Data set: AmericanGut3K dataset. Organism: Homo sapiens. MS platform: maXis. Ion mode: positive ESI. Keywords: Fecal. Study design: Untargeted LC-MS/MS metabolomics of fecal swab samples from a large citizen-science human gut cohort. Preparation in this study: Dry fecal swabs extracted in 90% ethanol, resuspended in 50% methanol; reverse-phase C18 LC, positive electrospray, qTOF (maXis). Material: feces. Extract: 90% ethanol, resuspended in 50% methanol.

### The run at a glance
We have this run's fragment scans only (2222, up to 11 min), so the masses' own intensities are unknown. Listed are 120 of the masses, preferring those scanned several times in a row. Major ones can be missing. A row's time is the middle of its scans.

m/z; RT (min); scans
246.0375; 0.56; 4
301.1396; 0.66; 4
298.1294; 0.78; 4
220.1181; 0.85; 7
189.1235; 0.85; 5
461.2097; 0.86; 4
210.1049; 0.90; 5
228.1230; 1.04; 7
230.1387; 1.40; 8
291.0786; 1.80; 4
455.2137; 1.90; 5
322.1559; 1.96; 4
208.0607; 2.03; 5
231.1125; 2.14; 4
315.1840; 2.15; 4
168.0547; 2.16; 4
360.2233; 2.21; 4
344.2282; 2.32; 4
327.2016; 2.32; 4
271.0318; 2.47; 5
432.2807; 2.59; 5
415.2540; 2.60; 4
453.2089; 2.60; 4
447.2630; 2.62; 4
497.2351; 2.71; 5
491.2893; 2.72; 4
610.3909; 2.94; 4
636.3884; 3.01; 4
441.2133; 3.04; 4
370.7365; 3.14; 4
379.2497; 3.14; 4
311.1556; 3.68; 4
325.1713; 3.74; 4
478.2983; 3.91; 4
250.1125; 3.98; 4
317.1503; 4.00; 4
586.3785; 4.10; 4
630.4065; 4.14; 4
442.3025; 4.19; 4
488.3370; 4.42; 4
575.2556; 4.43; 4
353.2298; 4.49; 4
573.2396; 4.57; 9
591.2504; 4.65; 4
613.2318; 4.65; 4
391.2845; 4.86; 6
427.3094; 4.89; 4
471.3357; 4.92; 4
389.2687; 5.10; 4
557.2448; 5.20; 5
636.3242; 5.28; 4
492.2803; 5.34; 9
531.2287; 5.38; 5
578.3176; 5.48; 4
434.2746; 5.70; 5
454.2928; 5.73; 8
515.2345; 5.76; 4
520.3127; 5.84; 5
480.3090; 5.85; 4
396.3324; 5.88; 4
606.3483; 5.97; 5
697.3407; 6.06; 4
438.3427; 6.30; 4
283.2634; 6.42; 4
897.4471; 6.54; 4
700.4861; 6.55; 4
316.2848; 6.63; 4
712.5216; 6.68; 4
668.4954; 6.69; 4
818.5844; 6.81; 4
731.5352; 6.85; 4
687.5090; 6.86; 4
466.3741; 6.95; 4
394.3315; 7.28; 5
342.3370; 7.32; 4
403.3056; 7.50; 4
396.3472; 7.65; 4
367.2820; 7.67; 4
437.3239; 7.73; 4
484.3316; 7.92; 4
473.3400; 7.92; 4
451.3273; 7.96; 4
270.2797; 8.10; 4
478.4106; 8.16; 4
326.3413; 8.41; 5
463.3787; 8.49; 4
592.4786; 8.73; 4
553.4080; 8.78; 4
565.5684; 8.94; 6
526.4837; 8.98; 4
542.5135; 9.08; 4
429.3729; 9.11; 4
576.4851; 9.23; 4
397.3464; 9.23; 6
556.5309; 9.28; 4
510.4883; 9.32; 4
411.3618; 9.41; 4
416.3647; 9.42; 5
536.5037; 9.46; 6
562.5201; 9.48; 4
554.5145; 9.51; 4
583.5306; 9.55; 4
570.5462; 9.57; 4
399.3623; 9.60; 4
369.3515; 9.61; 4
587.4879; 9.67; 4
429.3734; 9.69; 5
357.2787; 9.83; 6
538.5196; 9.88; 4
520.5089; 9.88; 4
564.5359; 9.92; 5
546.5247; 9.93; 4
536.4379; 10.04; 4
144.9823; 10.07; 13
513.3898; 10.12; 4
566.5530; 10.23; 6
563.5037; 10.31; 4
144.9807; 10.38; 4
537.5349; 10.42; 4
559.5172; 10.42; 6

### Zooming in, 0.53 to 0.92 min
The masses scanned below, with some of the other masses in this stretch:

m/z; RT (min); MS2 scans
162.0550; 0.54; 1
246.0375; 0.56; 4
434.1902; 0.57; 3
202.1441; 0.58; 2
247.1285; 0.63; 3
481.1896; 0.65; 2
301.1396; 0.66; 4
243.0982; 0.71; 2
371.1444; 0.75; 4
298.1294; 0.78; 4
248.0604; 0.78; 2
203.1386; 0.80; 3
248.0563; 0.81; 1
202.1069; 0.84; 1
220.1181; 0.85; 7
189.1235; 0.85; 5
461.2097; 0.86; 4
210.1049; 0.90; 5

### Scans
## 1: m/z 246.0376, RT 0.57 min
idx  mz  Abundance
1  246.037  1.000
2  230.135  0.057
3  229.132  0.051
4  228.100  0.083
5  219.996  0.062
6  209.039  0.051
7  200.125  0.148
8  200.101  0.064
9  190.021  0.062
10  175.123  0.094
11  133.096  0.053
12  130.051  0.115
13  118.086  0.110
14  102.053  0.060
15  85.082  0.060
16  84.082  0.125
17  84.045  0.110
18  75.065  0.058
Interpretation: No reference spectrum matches. No confident formula. Small ions: 84.045 C4H6NO+.

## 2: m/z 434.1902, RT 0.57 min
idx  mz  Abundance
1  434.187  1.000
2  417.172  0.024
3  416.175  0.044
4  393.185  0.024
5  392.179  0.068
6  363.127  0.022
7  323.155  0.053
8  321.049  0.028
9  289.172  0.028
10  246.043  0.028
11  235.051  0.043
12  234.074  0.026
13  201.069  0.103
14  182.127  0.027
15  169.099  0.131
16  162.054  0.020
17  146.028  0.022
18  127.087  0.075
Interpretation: Ion formula probably C25H28N3O2S+. A better scan would help confirm this.

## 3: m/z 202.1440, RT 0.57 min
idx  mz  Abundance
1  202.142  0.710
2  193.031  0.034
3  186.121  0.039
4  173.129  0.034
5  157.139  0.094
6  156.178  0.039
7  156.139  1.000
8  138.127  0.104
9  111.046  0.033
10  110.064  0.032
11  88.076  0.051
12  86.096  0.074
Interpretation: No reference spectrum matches. Candidate ion formulas, none certain: C10H20NO3+, score 0.88. Top candidate: [M+H]+ of C10H19NO3. If C10H20NO3+: fragment formulas: 156.139 C9H18NO+, 138.127 C9H16N+, 88.076 C4H10NO+, 86.096 C5H12N+. Precursor loses CH2O2 to 156.139, CH2O2 + H2O to 138.127.

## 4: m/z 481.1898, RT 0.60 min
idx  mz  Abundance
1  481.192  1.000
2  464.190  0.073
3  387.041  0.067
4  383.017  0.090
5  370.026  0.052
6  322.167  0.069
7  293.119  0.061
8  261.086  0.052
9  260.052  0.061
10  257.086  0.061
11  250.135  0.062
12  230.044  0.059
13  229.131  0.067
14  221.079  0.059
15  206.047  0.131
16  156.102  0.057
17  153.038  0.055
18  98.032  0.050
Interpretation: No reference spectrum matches. No confident formula. Small ions: 156.102 C8H14NO2+.

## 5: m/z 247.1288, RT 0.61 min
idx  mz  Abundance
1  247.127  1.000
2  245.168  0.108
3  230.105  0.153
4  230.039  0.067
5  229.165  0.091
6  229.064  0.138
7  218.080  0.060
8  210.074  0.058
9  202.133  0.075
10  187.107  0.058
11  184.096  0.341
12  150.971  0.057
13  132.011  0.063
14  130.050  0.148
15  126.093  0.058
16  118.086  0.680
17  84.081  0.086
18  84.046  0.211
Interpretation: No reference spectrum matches. No confident formula. Precursor loses C5H7NO3 to 118.086. Small ions: 130.050 C5H8NO3+, 118.086 C5H12NO2+, 84.081 C5H10N+.

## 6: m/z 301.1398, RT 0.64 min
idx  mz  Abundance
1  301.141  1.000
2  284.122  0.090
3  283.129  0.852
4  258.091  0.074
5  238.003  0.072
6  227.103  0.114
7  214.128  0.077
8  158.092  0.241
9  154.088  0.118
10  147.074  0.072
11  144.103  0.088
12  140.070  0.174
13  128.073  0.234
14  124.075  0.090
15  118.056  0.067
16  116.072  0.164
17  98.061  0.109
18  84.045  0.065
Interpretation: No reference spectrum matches. Candidate ion formulas, none certain: C13H21N2O6+, score 0.35. Precursor loses H2O to 283.129, C8H13NO5 to 98.061.

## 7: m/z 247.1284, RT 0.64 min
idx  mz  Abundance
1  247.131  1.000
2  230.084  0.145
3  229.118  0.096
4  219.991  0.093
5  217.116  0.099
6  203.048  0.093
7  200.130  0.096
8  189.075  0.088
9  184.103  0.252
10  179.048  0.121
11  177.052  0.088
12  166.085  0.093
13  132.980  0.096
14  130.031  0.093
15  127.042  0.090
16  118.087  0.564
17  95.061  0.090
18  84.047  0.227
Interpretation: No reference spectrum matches. No confident formula. Precursor loses H2O to 229.118.

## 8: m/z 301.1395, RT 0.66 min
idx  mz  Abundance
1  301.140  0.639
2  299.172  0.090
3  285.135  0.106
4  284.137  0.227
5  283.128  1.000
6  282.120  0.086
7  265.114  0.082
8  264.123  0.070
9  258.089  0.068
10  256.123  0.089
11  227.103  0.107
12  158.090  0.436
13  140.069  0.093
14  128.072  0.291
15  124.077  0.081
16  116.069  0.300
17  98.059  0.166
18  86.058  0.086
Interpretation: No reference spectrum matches. No confident formula. Precursor loses H2O to 283.128, C8H13NO5 to 98.059.

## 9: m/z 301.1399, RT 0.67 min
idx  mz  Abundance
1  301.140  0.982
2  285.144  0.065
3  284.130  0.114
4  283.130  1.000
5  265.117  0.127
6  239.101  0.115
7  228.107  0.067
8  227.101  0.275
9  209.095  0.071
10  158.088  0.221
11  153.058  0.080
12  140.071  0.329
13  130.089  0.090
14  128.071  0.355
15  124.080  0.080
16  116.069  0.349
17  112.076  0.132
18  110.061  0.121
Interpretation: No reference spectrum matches. No confident formula. Small ions: 128.071 C6H10NO2+, 112.076 C6H10NO+.

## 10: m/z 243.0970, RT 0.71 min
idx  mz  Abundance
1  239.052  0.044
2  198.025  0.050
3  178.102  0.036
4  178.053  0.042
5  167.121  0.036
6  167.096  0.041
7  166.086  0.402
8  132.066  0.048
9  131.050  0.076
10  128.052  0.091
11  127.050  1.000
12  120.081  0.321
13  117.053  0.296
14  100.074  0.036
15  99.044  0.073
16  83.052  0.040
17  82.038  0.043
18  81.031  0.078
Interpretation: C10H15N2O5+; most likely C10H14N2O5 as [M+H]+. No structure assigned. A better scan would help confirm this.
Peaks:
- 99.044 C5H7O2+
- 120.081 C8H10N+
- 127.050 C5H7N2O2+
- 131.050 C9H7O+
- 166.086 C9H12NO2+ (loss of CH3NO3)
Ranked candidates for C10H14N2O5 [M+H]+:
- 21% Thymidine, Cc1cn(C2CC(O)C(CO)O2)c(=O)[nH]c1=O
- 4% Cc1cn(C2OCC(O)C2CO)c(=O)nc1O
- 75% other

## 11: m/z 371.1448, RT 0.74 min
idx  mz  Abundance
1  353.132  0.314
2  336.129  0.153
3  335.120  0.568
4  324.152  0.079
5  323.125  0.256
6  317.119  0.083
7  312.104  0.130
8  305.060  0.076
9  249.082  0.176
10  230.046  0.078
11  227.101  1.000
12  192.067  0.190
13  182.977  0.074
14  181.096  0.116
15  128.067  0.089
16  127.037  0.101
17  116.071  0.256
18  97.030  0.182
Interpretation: Composition C16H23N2O8+; not identified further. A better scan would help confirm this.

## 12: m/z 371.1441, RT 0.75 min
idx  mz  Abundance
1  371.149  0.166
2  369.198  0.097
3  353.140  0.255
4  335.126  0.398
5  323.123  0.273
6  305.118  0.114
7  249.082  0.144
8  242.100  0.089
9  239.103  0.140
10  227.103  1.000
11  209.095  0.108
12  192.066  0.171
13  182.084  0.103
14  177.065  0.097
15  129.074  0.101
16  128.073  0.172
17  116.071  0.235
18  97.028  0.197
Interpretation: Ion formula probably C16H23N2O8+. A better scan would help confirm this.
Peaks:
- 97.028 C5H5O2+
- 116.071 C5H10NO2+
- 177.065 C9H9N2O2+
- 182.084 C12H10N2+•
- 192.066 C10H10NO3+
- 227.103 C10H15N2O4+
- 239.103 C11H15N2O4+
- 323.123 C15H19N2O6+ (loss of CH4O2)

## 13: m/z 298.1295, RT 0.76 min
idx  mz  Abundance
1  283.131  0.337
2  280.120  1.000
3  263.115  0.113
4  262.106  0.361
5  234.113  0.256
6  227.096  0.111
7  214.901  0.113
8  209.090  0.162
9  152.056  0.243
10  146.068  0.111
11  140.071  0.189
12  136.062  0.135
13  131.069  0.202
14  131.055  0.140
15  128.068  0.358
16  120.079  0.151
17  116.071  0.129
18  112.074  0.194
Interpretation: Ion formula probably C14H20NO6+. A better scan would help confirm this.

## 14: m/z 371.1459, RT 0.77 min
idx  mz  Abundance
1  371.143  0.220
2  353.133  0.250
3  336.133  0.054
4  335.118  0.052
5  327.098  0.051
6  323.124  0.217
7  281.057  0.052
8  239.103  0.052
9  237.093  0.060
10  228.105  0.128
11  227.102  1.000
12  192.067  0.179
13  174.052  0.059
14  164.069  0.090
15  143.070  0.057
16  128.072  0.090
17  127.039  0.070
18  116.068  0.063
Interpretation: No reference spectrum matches. No confident formula. Small ions: 143.070 C7H11O3+, 127.039 C6H7O3+.

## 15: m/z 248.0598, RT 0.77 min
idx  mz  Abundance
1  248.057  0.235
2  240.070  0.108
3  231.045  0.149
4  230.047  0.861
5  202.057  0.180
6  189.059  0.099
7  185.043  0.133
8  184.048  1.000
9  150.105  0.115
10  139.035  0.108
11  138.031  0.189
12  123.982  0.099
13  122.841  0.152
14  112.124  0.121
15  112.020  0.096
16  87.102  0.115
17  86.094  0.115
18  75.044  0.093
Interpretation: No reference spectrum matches. No confident formula. Small ions: 75.044 C3H7O2+.

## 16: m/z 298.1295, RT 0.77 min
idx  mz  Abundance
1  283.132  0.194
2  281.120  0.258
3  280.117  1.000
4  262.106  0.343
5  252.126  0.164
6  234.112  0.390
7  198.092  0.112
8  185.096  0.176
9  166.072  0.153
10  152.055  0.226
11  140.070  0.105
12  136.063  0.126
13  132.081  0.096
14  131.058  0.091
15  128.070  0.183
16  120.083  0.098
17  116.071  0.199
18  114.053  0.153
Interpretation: Composition C14H20NO6+; not identified further. A better scan would help confirm this.
Peaks:
- 116.071 C5H10NO2+
- 128.070 C6H10NO2+
- 132.081 C9H10N+
- 140.070 C7H10NO2+
- 152.055 C4H10NO5+
- 166.072 C5H12NO5+
- 185.096 C13H13O+
- 198.092 C13H12NO+
- 234.112 C13H16NO3+ (loss of CH2O2 + H2O)
- 280.117 C14H18NO5+ (loss of H2O)

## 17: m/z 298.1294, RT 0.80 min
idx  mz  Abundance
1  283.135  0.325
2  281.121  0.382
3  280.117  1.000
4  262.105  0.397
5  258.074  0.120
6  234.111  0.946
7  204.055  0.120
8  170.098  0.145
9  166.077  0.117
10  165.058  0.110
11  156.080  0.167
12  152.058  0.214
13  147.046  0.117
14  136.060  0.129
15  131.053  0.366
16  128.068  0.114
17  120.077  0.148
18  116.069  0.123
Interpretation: Ion formula probably C14H20NO6+.

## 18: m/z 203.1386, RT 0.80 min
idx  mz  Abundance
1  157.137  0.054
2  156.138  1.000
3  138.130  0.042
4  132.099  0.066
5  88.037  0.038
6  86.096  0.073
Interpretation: Composition C9H19N2O3+; not identified further. A better scan would help confirm this.

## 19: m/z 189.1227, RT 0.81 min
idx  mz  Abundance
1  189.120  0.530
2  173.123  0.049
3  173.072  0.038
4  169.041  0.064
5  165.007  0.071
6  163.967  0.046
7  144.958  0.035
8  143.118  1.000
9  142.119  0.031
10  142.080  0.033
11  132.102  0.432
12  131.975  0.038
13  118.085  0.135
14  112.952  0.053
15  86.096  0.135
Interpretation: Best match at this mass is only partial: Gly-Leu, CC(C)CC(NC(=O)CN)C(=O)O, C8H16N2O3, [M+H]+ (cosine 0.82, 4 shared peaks). Candidate ion formulas, none certain: C8H17N2O3+, score 0.83. Top candidate: [M+H]+ of C8H16N2O3. If C8H17N2O3+: assigned ions: 143.118 C7H15N2O+, 132.102 C6H14NO2+, 118.085 C5H12NO2+, 86.096 C5H12N+. Precursor loses CH2O2 to 143.118.

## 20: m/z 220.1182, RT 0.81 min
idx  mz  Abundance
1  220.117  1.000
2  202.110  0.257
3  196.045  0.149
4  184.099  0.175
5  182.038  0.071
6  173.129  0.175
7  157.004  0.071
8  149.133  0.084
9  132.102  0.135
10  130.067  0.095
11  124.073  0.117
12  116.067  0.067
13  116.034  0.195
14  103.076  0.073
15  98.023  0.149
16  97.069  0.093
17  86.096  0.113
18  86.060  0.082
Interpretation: Composition C9H18NO5+; not identified further.

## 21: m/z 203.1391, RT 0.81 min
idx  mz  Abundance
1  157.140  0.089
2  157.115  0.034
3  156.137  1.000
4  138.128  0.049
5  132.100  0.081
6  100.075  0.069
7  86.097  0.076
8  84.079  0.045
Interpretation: Composition C9H19N2O3+; not identified further. A better scan would help confirm this.

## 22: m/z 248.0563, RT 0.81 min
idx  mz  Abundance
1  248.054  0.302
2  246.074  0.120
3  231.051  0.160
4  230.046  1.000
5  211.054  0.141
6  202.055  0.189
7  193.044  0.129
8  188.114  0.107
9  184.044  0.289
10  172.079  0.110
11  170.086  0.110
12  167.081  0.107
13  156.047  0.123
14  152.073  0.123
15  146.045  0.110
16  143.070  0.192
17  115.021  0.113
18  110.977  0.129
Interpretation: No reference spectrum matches. No confident formula. Precursor loses H2O to 230.046. Small ions: 143.070 C7H11O3+.

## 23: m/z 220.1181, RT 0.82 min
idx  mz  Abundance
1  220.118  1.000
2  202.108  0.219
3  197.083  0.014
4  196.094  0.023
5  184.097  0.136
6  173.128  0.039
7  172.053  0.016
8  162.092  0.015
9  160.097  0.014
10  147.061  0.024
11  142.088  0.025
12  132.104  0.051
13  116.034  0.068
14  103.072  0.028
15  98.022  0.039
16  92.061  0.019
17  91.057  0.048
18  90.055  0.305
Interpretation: [M+H]+ of C9H17NO5, probably pantothenic acid, CC(C)(CO)C(O)C(=O)NCCC(=O)O. Likely class: Organooxygen compounds. A better scan would help confirm this.
Peaks:
- 90.055 C3H8NO2+
- 116.034 C4H6NO3+ (*C(=O)NCCC(=O)O)
- 160.097 C7H14NO3+ (*CNC(=O)C(O)C(C)(C)CO)
- 184.097 C9H14NO3+ (loss of 2 H2O)
- 220.118 C9H18NO5+ (precursor)
Ranked candidates for C9H17NO5 [M+H]+:
- 86% pantothenic acid, CC(C)(CO)C(O)C(=O)NCCC(=O)O
- 14% other

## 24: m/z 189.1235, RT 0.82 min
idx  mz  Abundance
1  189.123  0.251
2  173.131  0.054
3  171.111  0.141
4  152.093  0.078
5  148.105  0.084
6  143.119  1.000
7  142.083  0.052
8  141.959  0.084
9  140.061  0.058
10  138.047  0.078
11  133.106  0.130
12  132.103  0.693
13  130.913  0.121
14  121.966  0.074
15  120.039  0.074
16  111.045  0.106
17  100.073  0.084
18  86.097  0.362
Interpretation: C8H17N2O3+; most likely C8H16N2O3 as [M+H]+. No structure assigned. A better scan would help confirm this.
Peaks:
- 86.097 C5H12N+
- 111.045 C6H7O2+
- 143.119 C7H15N2O+ (loss of CH2O2)
- 189.123 C8H17N2O3+ (precursor)
Ranked candidates for C8H16N2O3 [M+H]+:
- 15% Gly-Ile, CCC(C)C(NC(=O)CN)C(=O)O
- 85% other

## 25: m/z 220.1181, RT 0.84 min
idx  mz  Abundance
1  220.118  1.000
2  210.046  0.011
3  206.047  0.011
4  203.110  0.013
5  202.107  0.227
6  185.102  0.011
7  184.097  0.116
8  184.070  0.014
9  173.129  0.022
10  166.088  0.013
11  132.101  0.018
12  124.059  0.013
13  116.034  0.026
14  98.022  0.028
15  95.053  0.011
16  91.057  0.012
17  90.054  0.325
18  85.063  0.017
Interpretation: [M+H]+ of C9H17NO5, probably pantothenic acid, CC(C)(CO)C(O)C(=O)NCCC(=O)O. A better scan would help confirm this.
Peaks:
- 90.054 C3H8NO2+
- 116.034 C4H6NO3+ (*C(=O)NCCC(=O)O)
- 132.101 C6H14NO2+ (loss of C3H4O3)
- 184.097 C9H14NO3+ (loss of 2 H2O)
- 202.107 C9H16NO4+ (loss of H2O)
- 220.118 C9H18NO5+ (precursor)
Ranked candidates for C9H17NO5 [M+H]+:
- 86% pantothenic acid, CC(C)(CO)C(O)C(=O)NCCC(=O)O
- 14% other

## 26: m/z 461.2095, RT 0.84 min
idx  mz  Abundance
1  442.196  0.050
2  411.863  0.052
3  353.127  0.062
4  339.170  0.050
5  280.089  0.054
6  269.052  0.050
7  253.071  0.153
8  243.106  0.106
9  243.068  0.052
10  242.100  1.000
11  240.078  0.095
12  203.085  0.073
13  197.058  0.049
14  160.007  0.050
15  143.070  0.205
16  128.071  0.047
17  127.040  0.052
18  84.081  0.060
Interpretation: Comes out with scan 23, and the two masses fit one molecule, C9H17NO5, as [M+H]+ there and [2M+Na]+ here. That would make the ion C18H34N2NaO10+.
Peaks:
- 84.081 C5H10N+
- 127.040 C6H7O3+
- 128.071 C6H10NO2+
- 143.070 C7H11O3+
- 203.085 C16H11+
- 242.100 C9H17NNaO5+
- 253.071 C12H13O6+

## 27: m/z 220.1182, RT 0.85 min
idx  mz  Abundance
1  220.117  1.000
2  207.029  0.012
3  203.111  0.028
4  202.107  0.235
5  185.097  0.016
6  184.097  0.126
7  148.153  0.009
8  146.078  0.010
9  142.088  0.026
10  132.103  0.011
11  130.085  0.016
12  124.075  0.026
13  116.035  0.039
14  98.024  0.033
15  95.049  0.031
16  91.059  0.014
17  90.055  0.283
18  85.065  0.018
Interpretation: [M+H]+ of C9H17NO5, probably pantothenic acid, CC(C)(CO)C(O)C(=O)NCCC(=O)O.
Peaks:
- 85.065 C5H9O+
- 90.055 C3H8NO2+
- 95.049 C6H7O+
- 98.024 C4H4NO2+
- 116.035 C4H6NO3+ (*C(=O)NCCC(=O)O)
- 124.075 C7H10NO+
- 130.085 C6H12NO2+ (loss of C3H6O3)
- 184.097 C9H14NO3+ (loss of 2 H2O)
- 202.107 C9H16NO4+ (loss of H2O)
- 220.117 C9H18NO5+ (precursor)
Ranked candidates for C9H17NO5 [M+H]+:
- 82% pantothenic acid, CC(C)(CO)C(O)C(=O)NCCC(=O)O
- 18% other

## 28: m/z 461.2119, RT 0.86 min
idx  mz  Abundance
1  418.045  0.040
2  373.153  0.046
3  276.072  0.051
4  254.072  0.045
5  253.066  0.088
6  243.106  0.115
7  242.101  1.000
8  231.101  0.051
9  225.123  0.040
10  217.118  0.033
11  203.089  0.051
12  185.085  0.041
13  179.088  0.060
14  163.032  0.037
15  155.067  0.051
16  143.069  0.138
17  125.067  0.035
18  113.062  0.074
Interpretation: Comes out with scan 23, and together they fit one molecule, C9H17NO5, as [M+H]+ there and [2M+Na]+ here. The ion is then C18H34N2NaO10+.
Peaks:
- 143.069 C7H11O3+
- 155.067 C6H12NaO3+
- 203.089 C7H16NaO5+
- 231.101 C14H15O3+
- 242.101 C9H17NNaO5+
- 253.066 C7H13N2O8+
- 276.072 C10H14NO8+

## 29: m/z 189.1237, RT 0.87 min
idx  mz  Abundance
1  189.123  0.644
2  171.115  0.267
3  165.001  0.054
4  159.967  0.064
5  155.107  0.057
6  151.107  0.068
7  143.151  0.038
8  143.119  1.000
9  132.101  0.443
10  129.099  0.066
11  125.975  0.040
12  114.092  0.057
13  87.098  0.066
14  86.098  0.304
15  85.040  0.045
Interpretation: Composition C8H17N2O3+; not identified further. A better scan would help confirm this.

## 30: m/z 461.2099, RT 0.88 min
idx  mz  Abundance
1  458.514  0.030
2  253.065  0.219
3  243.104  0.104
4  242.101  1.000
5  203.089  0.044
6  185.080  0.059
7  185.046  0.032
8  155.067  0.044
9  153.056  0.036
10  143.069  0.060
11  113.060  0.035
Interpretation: Appears at about the same time as scan 23, and the two masses fit one molecule, C9H17NO5, as [M+H]+ there and [2M+Na]+ here. So this ion is probably C18H34N2NaO10+.
Peaks:
- 203.089 C7H16NaO5+
- 242.101 C9H17NNaO5+

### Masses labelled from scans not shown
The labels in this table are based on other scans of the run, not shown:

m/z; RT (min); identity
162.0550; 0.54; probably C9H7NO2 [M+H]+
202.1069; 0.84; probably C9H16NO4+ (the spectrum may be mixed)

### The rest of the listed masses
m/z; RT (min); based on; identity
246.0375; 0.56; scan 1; unassigned
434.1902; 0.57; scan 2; tentatively C25H28N3O2S+
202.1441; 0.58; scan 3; unassigned
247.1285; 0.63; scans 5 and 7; unassigned
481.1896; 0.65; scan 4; unassigned
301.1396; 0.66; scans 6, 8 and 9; unassigned
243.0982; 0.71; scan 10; probably C10H14N2O5 [M+H]+
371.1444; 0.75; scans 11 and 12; probably C16H23N2O8+
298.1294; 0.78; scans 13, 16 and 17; tentatively C14H20NO6+
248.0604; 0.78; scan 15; unassigned
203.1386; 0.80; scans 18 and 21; probably C9H19N2O3+
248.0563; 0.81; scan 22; unassigned
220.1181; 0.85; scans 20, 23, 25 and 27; likely pantothenic acid, C9H17NO5 [M+H]+
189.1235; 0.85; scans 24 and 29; probably C8H16N2O3 [M+H]+
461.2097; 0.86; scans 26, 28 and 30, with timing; probably [2M+Na]+ of the molecule that gives 220.1181 (likely pantothenic acid)
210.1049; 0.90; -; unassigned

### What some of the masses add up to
- At 0.85 min, 2 masses probably come from one molecule, likely pantothenic acid (C9H17NO5): 220.1181 [M+H]+ and 461.2097 [2M+Na]+.